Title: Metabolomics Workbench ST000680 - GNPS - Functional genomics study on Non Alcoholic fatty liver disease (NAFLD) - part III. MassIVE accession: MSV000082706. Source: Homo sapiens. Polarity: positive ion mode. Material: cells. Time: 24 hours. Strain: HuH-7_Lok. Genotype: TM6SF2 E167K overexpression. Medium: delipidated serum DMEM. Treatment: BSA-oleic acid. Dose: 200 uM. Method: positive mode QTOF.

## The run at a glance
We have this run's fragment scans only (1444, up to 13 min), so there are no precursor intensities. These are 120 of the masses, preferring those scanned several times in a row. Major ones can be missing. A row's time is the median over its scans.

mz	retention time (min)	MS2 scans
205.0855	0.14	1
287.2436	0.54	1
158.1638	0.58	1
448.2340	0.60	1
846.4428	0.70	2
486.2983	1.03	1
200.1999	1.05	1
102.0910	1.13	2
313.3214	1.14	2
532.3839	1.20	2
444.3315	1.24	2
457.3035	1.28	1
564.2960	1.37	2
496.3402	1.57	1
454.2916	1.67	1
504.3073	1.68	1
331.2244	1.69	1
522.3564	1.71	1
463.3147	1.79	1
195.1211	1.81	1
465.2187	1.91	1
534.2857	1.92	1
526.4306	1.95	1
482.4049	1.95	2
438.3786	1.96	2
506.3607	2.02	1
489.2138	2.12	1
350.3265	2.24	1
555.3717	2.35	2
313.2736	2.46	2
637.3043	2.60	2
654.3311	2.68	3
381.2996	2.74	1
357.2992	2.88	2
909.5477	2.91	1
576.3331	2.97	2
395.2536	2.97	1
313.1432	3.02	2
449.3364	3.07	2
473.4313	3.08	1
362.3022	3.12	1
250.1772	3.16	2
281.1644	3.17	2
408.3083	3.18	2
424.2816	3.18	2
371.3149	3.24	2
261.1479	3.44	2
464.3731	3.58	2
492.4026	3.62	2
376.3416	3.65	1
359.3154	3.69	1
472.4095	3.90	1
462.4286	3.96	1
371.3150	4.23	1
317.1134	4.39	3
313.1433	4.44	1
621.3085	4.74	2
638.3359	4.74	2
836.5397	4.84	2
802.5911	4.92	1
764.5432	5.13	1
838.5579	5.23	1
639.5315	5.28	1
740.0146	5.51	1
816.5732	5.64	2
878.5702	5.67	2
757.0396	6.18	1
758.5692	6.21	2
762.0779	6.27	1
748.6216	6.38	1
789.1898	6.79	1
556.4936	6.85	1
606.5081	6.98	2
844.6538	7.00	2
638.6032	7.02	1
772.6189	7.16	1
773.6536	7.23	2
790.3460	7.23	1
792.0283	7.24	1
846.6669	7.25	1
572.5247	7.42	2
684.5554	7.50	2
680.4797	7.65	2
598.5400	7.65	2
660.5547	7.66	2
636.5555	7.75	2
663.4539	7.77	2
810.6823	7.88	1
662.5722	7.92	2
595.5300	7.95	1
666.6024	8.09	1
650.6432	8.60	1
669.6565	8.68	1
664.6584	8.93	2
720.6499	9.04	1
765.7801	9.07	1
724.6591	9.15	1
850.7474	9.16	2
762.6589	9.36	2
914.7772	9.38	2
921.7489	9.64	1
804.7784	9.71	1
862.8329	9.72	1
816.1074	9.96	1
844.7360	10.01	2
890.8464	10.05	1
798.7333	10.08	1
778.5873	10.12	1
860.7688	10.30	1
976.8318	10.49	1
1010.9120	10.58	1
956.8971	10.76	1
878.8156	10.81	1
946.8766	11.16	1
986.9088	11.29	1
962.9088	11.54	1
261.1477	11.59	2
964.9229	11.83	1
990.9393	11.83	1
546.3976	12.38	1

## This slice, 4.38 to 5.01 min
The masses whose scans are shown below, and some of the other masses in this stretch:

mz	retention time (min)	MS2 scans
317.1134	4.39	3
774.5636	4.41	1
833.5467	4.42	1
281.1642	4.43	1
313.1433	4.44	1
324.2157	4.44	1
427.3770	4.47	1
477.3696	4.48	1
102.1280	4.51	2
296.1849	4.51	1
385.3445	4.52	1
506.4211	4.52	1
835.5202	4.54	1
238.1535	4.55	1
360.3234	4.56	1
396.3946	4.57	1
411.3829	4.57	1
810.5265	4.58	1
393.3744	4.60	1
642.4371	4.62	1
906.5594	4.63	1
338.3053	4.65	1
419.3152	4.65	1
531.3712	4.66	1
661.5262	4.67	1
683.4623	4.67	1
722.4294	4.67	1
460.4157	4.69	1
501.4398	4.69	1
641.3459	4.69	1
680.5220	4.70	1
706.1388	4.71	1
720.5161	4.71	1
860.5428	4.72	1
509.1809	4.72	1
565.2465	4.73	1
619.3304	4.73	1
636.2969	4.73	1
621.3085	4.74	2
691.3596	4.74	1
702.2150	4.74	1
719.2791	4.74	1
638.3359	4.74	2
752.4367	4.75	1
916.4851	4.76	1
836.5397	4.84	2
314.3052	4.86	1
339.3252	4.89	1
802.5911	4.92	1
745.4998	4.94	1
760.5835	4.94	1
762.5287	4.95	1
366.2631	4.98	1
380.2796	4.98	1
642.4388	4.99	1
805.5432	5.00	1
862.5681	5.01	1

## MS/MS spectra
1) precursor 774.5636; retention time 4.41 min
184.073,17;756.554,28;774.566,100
Probably PC 34:2;O, C42H80NO9P, as [M+H]+. Confidence 0.75.
Peaks: 774.566: precursor | 756.554: C42H79NO8P+ loss of H2O | 184.073: C5H15NO4P+

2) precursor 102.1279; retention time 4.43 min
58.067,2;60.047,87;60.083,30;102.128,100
Tentative composition C6H16N+.

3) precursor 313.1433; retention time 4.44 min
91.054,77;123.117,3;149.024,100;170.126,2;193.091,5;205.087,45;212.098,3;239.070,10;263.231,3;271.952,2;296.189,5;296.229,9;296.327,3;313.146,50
[M+H]+ of C19H20O4; probably Benzyl butyl phthalate, CCCCOC(=O)c1ccccc1C(=O)OCc1ccccc1 or a near isomer. Confidence 0.80.
Chance of each structure for C19H20O4 [M+H]+: Benzyl butyl phthalate, CCCCOC(=O)c1ccccc1C(=O)OCc1ccccc1 (0.44) | other (0.56)
Peaks: 313.146: precursor | 239.070: C15H11O3+ loss of C4H10O | 205.087: C12H13O3+ loss of C7H8O | 149.024: C8H5O3+ loss of C11H16O | 91.054: C7H7+

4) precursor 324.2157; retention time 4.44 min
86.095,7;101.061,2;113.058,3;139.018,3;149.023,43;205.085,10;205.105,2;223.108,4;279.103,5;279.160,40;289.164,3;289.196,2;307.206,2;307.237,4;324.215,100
Ion formula C18H30NO4+; adduct and structure open. This scan alone may not settle the call. Confidence 0.95.
Peaks: 324.215: precursor | 279.160: C16H23O4+ loss of C2H7N | 149.023: C8H5O3+ | 101.061: C5H9O2+

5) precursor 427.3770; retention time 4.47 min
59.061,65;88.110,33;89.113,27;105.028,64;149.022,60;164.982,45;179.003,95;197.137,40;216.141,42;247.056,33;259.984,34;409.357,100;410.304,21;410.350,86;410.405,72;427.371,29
Neutral losses: NH3 to 410.350. Small ions: 59.061 C2H7N2+.

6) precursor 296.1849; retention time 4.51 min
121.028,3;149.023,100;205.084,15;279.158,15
[M+NH4]+ of C16H22O4; probably Dibutyl phthalate, CCCCOC(=O)c1ccccc1C(=O)OCCCC or a near isomer. Confidence 0.90. Likely class: Benzene and substituted derivatives.
Chance of each structure for C16H22O4 [M+NH4]+: Dibutyl phthalate, CCCCOC(=O)c1ccccc1C(=O)OCCCC (0.45) | Diisobutyl phthalate, CC(C)COC(=O)c1ccccc1C(=O)OCC(C)C (0.03) | other (0.52)
Peaks: 279.158: C16H23O4+ loss of NH3 | 149.023: C8H5O3+

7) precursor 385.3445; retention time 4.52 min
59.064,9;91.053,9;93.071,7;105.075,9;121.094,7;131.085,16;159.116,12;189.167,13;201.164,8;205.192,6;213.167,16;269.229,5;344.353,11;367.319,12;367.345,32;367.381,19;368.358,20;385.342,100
Ion formula C27H45O+; adduct and structure open. This scan alone may not settle the call.

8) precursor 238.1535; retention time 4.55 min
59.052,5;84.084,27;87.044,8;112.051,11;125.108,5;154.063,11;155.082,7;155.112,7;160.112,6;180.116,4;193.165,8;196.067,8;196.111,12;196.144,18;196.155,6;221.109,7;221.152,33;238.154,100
Neutral losses: C2H2O to 196.144. Small ions: 160.112 C11H14N+, 125.108 C7H13N2+, 87.044 C4H7O2+.

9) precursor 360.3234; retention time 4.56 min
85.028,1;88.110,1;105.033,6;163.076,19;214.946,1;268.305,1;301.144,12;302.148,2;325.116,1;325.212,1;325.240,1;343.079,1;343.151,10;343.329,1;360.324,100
Ion formula C22H43NNaO+; adduct and structure open. This ion alone may not settle the call.

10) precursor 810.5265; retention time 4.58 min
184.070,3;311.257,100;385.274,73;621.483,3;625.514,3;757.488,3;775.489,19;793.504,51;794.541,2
Likely formula C44H73O10P ([M+NH4]+, ion C44H77NO10P+). Confidence 0.98.
Peaks: 793.504: C44H74O10P+ loss of NH3 | 775.489: C44H72O9P+ loss of H2O + NH3 | 311.257: C19H35O3+

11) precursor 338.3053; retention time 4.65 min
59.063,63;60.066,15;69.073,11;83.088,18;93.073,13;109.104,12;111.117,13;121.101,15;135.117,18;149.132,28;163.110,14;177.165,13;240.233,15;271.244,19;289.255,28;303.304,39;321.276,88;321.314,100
Tentative composition C21H40NO2+.

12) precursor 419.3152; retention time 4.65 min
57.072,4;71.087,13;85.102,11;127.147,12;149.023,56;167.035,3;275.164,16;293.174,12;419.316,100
[M+H]+ of C26H42O4; probably Diisononyl phthalate, CC(C)CCCCCCOC(=O)c1ccccc1C(=O)OCCCCCCC(C)C or a near isomer. Confidence 0.76. Likely class: Benzene and substituted derivatives.
Peaks: 419.316: precursor | 293.174: C17H25O4+ loss of C9H18 | 275.164: C17H23O3+ loss of C9H20O | 149.023: C8H5O3+ | 127.147: C9H19+

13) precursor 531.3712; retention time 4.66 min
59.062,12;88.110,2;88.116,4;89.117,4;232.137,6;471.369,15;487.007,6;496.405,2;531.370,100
Tentative composition C31H52N2O3P+. This ion alone may not settle the call.

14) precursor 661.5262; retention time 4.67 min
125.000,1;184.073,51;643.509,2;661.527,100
Likely formula C36H73N2O6P ([M+H]+, ion C36H74N2O6P+). Confidence 0.99.
Peaks: 661.527: precursor | 184.073: C5H15NO4P+

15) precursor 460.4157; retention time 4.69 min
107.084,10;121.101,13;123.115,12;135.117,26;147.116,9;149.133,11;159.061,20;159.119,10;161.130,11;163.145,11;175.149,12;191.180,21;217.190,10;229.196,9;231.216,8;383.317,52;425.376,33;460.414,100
Likely formula C30H50O2 ([M+NH4]+, ion C30H54NO2+).

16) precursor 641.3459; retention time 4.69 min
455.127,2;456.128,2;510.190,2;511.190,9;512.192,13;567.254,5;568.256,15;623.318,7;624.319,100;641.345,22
Neutral losses: NH3 to 624.319.

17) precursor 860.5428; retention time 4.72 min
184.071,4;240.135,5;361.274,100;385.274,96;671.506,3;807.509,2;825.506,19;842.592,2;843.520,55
Tentative composition C48H79NO10P+.
Peaks: 843.520: C48H76O10P+ loss of NH3 | 825.506: C48H74O9P+ loss of H2O + NH3 | 385.274: C25H37O3+ | 361.274: C23H37O3+ | 240.135: C9H23NO4P+

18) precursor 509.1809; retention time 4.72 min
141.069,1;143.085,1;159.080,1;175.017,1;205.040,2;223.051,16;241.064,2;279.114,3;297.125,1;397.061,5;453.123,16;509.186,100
Reads as metal adduct ion. Confidence 0.66.

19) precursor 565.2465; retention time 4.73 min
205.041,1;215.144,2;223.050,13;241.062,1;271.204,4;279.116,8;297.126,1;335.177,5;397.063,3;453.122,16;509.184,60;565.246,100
Tentative composition C29H43O7P2+. Confidence 0.58.
Peaks: 565.246: precursor | 509.184: C25H35O7P2+ loss of C4H8 | 453.122: C21H27O7P2+ loss of C8H16 | 335.177: C19H28O3P+ | 271.204: C19H27O+

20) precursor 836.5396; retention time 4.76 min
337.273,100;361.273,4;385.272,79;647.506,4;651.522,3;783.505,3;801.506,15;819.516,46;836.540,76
Likely formula C46H75O10P ([M+NH4]+, ion C46H79NO10P+). Confidence 0.99.
Peaks: 836.540: precursor | 819.516: C46H76O10P+ loss of NH3 | 801.506: C46H74O9P+ loss of H2O + NH3 | 337.273: C21H37O3+

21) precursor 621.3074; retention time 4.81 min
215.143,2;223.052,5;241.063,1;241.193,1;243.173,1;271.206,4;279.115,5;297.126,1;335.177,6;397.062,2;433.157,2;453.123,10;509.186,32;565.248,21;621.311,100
Likely formula C33H50O7P2 ([M+H]+, ion C33H51O7P2+). Confidence 0.94.
Peaks: 621.311: precursor | 565.248: C29H43O7P2+ loss of C4H8 | 509.186: C25H35O7P2+ loss of C8H16 | 453.123: C21H27O7P2+ loss of C12H24 | 433.157: C19H31O7P2+ loss of C14H20 | 397.062: C17H19O7P2+ | 279.115: C15H20O3P+ | 271.206: C19H27O+ | 223.052: C11H12O3P+ | 215.143: C15H19O+

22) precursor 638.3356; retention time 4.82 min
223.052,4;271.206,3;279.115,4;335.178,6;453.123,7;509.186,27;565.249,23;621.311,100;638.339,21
Elutes with scan 21, and the two masses fit one molecule, C33H50O7P2, as [M+H]+ there and [M+NH4]+ here. The ion is then C33H54NO7P2+.
Chance of each structure for C33H50O7P2 [M+NH4]+: CC(C)(C)c1ccc(OP2OCC3(CO2)COP(=O)(Oc2ccc(C(C)(C)C)cc2C(C)(C)C)OC3)c(C(C)(C)C)c1 (0.39) | other (0.61)
Peaks: 638.339: precursor | 621.311: C33H51O7P2+ loss of NH3 | 565.249: C29H43O7P2+ loss of C4H11N | 509.186: C25H35O7P2+ loss of C8H19N | 453.123: C21H27O7P2+ loss of C12H27N

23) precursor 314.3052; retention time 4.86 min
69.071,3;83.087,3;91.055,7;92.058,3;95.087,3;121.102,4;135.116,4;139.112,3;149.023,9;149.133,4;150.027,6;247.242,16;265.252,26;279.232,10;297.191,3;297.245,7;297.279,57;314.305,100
Ion formula C19H40NO2+; adduct and structure open. Confidence 1.00.
Peaks: 314.305: precursor | 297.279: C19H37O2+ loss of NH3 | 265.252: C18H33O+ | 247.242: C18H31+ | 149.133: C11H17+ | 139.112: C9H15O+ | 135.116: C10H15+ | 121.102: C9H13+

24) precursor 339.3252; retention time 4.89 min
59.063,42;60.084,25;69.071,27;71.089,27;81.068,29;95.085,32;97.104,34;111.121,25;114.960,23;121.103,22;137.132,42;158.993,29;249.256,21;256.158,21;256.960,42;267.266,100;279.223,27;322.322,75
Small ions: 137.132 C10H17+.

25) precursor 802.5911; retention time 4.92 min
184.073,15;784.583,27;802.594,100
Likely formula C44H84NO9P ([M+H]+, ion C44H85NO9P+). Confidence 0.73.
Peaks: 802.594: precursor | 784.583: C44H83NO8P+ loss of H2O | 184.073: C5H15NO4P+

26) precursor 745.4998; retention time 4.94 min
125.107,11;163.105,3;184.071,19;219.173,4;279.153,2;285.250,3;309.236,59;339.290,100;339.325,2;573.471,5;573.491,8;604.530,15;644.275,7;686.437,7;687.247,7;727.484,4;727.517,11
Likely formula C40H73O10P ([M+H]+, ion C40H74O10P+). This scan alone may not settle the call. Confidence 0.88.
Peaks: 573.471: C33H65O7+ loss of C7H9O3P | 339.290: C21H39O3+

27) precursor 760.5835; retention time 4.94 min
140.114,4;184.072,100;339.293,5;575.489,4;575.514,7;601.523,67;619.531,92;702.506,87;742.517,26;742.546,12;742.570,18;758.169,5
phosphatidylcholine; PC 34:1; C42H82NO8P; [M+H]+.
Peaks: 742.570: C42H81NO7P+ loss of H2O | 742.546: C42H79O8P+• | 702.506: C38H73NO8P+ loss of C4H10 | 619.531: C39H71O5+ | 575.514: C34H72O4P+ loss of C8H11NO4

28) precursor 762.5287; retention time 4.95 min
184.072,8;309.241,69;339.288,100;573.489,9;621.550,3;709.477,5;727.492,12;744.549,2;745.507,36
Appears at about the same time as scan 26, and the two masses fit one molecule, C40H73O10P, as [M+H]+ there and [M+NH4]+ here. That would make the ion C40H77NO10P+.
Peaks: 727.492: C40H72O9P+ loss of H2O + NH3 | 709.477: C40H70O8P+ loss of 2 H2O + NH3 | 573.489: C37H65O4+ | 339.288: C21H39O3+ | 309.241: C19H33O3+ | 184.072: C5H15NO4P+

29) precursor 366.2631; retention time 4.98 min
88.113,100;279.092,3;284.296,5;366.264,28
Tentative composition C21H36NO4+. Confidence 0.85.
Peaks: 366.264: precursor | 88.113: C5H14N+

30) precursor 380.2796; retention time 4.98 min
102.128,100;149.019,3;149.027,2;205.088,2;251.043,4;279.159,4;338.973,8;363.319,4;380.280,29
Tentative formulas, best first: C22H38NO4+ 0.63. Top candidate: [M+H]+ of C22H37NO4. Small ions: 102.128 C6H16N+.

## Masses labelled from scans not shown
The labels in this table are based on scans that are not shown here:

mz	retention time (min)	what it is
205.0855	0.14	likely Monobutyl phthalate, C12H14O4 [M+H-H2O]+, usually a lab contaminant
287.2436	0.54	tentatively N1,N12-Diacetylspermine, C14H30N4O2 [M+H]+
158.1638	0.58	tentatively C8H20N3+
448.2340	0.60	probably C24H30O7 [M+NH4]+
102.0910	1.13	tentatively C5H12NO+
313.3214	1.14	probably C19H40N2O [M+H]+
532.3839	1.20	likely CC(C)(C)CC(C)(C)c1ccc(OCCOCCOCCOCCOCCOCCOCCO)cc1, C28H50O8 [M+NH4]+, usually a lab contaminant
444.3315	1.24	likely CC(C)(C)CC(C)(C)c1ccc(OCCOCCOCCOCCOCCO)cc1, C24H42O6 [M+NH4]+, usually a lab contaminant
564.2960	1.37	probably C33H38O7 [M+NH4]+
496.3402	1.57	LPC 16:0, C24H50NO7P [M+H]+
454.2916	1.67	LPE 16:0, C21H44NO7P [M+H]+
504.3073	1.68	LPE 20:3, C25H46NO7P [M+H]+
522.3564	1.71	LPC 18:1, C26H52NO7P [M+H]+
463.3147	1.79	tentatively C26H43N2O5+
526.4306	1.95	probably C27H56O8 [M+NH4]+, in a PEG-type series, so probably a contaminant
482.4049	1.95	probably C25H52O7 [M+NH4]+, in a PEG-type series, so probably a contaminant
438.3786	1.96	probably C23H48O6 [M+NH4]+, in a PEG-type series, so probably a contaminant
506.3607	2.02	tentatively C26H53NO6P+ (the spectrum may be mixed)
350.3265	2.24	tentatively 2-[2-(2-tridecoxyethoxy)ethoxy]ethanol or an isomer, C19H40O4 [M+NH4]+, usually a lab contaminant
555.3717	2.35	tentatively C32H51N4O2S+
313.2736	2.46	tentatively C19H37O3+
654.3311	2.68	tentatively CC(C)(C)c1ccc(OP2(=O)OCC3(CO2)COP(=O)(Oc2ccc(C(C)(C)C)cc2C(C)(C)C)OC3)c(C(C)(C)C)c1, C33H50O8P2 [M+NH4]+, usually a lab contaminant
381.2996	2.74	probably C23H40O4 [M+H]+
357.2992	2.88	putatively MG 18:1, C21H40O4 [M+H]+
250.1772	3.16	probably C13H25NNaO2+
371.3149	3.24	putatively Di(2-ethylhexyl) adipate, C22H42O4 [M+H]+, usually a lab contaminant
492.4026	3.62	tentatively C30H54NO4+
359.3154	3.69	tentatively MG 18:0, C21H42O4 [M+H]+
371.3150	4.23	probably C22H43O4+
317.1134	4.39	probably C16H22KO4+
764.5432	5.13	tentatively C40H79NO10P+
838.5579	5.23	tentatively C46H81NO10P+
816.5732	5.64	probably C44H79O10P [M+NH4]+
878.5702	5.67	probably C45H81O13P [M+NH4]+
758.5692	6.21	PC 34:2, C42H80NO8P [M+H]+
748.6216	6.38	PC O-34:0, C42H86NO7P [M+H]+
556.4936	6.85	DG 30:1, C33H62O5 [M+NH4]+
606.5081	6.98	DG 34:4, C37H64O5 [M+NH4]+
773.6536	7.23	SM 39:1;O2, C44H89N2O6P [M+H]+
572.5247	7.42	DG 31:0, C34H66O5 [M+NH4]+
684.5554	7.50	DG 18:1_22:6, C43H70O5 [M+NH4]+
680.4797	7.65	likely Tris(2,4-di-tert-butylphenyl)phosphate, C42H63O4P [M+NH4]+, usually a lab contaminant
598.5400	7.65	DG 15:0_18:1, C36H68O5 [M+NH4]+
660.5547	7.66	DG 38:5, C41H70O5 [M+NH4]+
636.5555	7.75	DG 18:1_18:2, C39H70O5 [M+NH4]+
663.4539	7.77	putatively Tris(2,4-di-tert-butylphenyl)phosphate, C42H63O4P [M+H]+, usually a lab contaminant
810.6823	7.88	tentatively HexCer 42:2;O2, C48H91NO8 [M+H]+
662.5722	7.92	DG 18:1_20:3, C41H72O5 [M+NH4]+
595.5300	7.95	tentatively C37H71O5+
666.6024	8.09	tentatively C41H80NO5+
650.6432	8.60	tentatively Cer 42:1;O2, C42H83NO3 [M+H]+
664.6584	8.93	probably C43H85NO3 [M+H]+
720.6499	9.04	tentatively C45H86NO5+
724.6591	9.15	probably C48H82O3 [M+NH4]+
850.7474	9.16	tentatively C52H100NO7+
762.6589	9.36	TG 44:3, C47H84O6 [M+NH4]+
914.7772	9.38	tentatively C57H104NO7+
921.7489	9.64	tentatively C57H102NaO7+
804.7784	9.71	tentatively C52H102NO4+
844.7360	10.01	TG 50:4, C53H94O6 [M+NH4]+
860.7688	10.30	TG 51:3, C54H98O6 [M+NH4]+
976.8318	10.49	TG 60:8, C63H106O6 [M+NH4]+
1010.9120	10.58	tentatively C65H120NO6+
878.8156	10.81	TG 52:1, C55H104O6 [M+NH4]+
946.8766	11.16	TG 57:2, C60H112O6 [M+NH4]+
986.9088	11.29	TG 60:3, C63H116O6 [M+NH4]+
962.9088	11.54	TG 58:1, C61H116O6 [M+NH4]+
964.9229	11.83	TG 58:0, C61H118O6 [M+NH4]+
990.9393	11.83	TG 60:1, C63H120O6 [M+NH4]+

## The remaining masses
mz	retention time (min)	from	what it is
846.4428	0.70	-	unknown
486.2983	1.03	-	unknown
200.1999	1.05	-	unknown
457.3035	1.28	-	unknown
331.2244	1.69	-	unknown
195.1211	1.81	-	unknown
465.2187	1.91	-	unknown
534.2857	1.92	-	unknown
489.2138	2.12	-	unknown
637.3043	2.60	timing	probably [M+H]+ of the molecule that gives 654.3311 (C33H50O8P2), usually a lab contaminant
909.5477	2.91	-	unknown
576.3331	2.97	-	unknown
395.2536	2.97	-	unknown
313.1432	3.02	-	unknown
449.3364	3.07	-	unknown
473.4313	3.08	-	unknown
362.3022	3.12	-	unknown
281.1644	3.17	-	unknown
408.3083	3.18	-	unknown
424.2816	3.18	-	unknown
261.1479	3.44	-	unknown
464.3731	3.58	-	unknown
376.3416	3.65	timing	probably [M+NH4]+ of the molecule that gives 359.3154 (tentatively MG 18:0)
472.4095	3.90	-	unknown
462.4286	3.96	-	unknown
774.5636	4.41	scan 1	likely PC 34:2;O, C42H80NO9P [M+H]+
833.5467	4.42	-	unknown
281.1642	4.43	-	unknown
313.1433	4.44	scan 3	likely Benzyl butyl phthalate or an isomer, C19H20O4 [M+H]+, usually a lab contaminant
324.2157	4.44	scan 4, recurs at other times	probably C18H30NO4+ (perhaps background, or a peak's tail)
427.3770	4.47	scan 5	unknown
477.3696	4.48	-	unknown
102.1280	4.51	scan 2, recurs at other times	tentatively C6H16N+ (perhaps background, or a peak's tail)
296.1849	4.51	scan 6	likely Dibutyl phthalate or an isomer, C16H22O4 [M+NH4]+, usually a lab contaminant
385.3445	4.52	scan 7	probably C27H45O+
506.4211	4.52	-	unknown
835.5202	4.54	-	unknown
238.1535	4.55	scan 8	unknown
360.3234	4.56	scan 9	probably C22H43NNaO+
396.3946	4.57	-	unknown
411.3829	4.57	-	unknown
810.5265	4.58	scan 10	probably C44H73O10P [M+NH4]+
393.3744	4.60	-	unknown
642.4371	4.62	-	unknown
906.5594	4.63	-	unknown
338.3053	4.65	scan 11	tentatively C21H40NO2+
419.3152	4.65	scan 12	likely Diisononyl phthalate or an isomer, C26H42O4 [M+H]+, usually a lab contaminant
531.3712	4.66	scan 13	tentatively C31H52N2O3P+
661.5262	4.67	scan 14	probably C36H73N2O6P [M+H]+
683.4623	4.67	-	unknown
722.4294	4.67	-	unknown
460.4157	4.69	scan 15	probably C30H50O2 [M+NH4]+
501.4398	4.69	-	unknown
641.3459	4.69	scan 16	unknown
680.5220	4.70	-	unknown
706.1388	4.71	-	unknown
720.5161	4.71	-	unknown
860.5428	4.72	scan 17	tentatively C48H79NO10P+
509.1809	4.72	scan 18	probably a metal adduct ion
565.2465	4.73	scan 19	tentatively C29H43O7P2+
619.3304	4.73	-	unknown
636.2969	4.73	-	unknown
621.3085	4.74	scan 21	probably C33H50O7P2 [M+H]+
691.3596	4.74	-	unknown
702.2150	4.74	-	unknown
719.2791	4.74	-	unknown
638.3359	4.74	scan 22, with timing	probably [M+NH4]+ of the molecule that gives 621.3085 (C33H50O7P2)
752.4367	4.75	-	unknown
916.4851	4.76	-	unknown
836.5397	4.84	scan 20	probably C46H75O10P [M+NH4]+
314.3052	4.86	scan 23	C19H40NO2+
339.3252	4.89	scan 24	unknown
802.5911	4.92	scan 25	probably C44H84NO9P [M+H]+
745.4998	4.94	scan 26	probably C40H73O10P [M+H]+
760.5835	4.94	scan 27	PC 34:1, C42H82NO8P [M+H]+
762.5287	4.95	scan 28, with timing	probably [M+NH4]+ of the molecule that gives 745.4998 (C40H73O10P)
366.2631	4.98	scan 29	tentatively C21H36NO4+
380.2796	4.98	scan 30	unknown
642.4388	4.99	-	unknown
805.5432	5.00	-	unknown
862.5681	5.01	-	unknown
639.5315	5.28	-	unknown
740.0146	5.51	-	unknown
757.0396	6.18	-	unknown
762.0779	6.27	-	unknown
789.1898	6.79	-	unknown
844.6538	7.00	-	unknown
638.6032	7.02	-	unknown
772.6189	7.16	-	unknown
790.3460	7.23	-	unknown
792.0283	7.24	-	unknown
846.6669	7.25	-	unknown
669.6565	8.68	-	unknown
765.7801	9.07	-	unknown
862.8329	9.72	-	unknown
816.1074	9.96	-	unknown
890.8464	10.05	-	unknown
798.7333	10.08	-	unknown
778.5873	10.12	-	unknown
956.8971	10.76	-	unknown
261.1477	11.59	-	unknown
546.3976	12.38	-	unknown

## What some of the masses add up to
- At 2.68 min, 2 masses probably come from one molecule, tentatively CC(C)(C)c1ccc(OP2(=O)OCC3(CO2)COP(=O)(Oc2ccc(C(C)(C)C)cc2C(C)(C)C)OC3)c(C(C)(C)C)c1 (C33H50O8P2), usually a lab contaminant: 654.3311 [M+NH4]+ and 637.3043 [M+H]+.
- At 3.69 min, 2 masses probably come from one molecule, tentatively MG 18:0 (C21H42O4): 359.3154 [M+H]+ and 376.3416 [M+NH4]+.
- At 4.74 min, 2 masses probably come from one molecule, C33H50O7P2: 621.3085 [M+H]+ and 638.3359 [M+NH4]+.
- At 4.94 min, 2 masses probably come from one molecule, C40H73O10P: 745.4998 [M+H]+ and 762.5287 [M+NH4]+.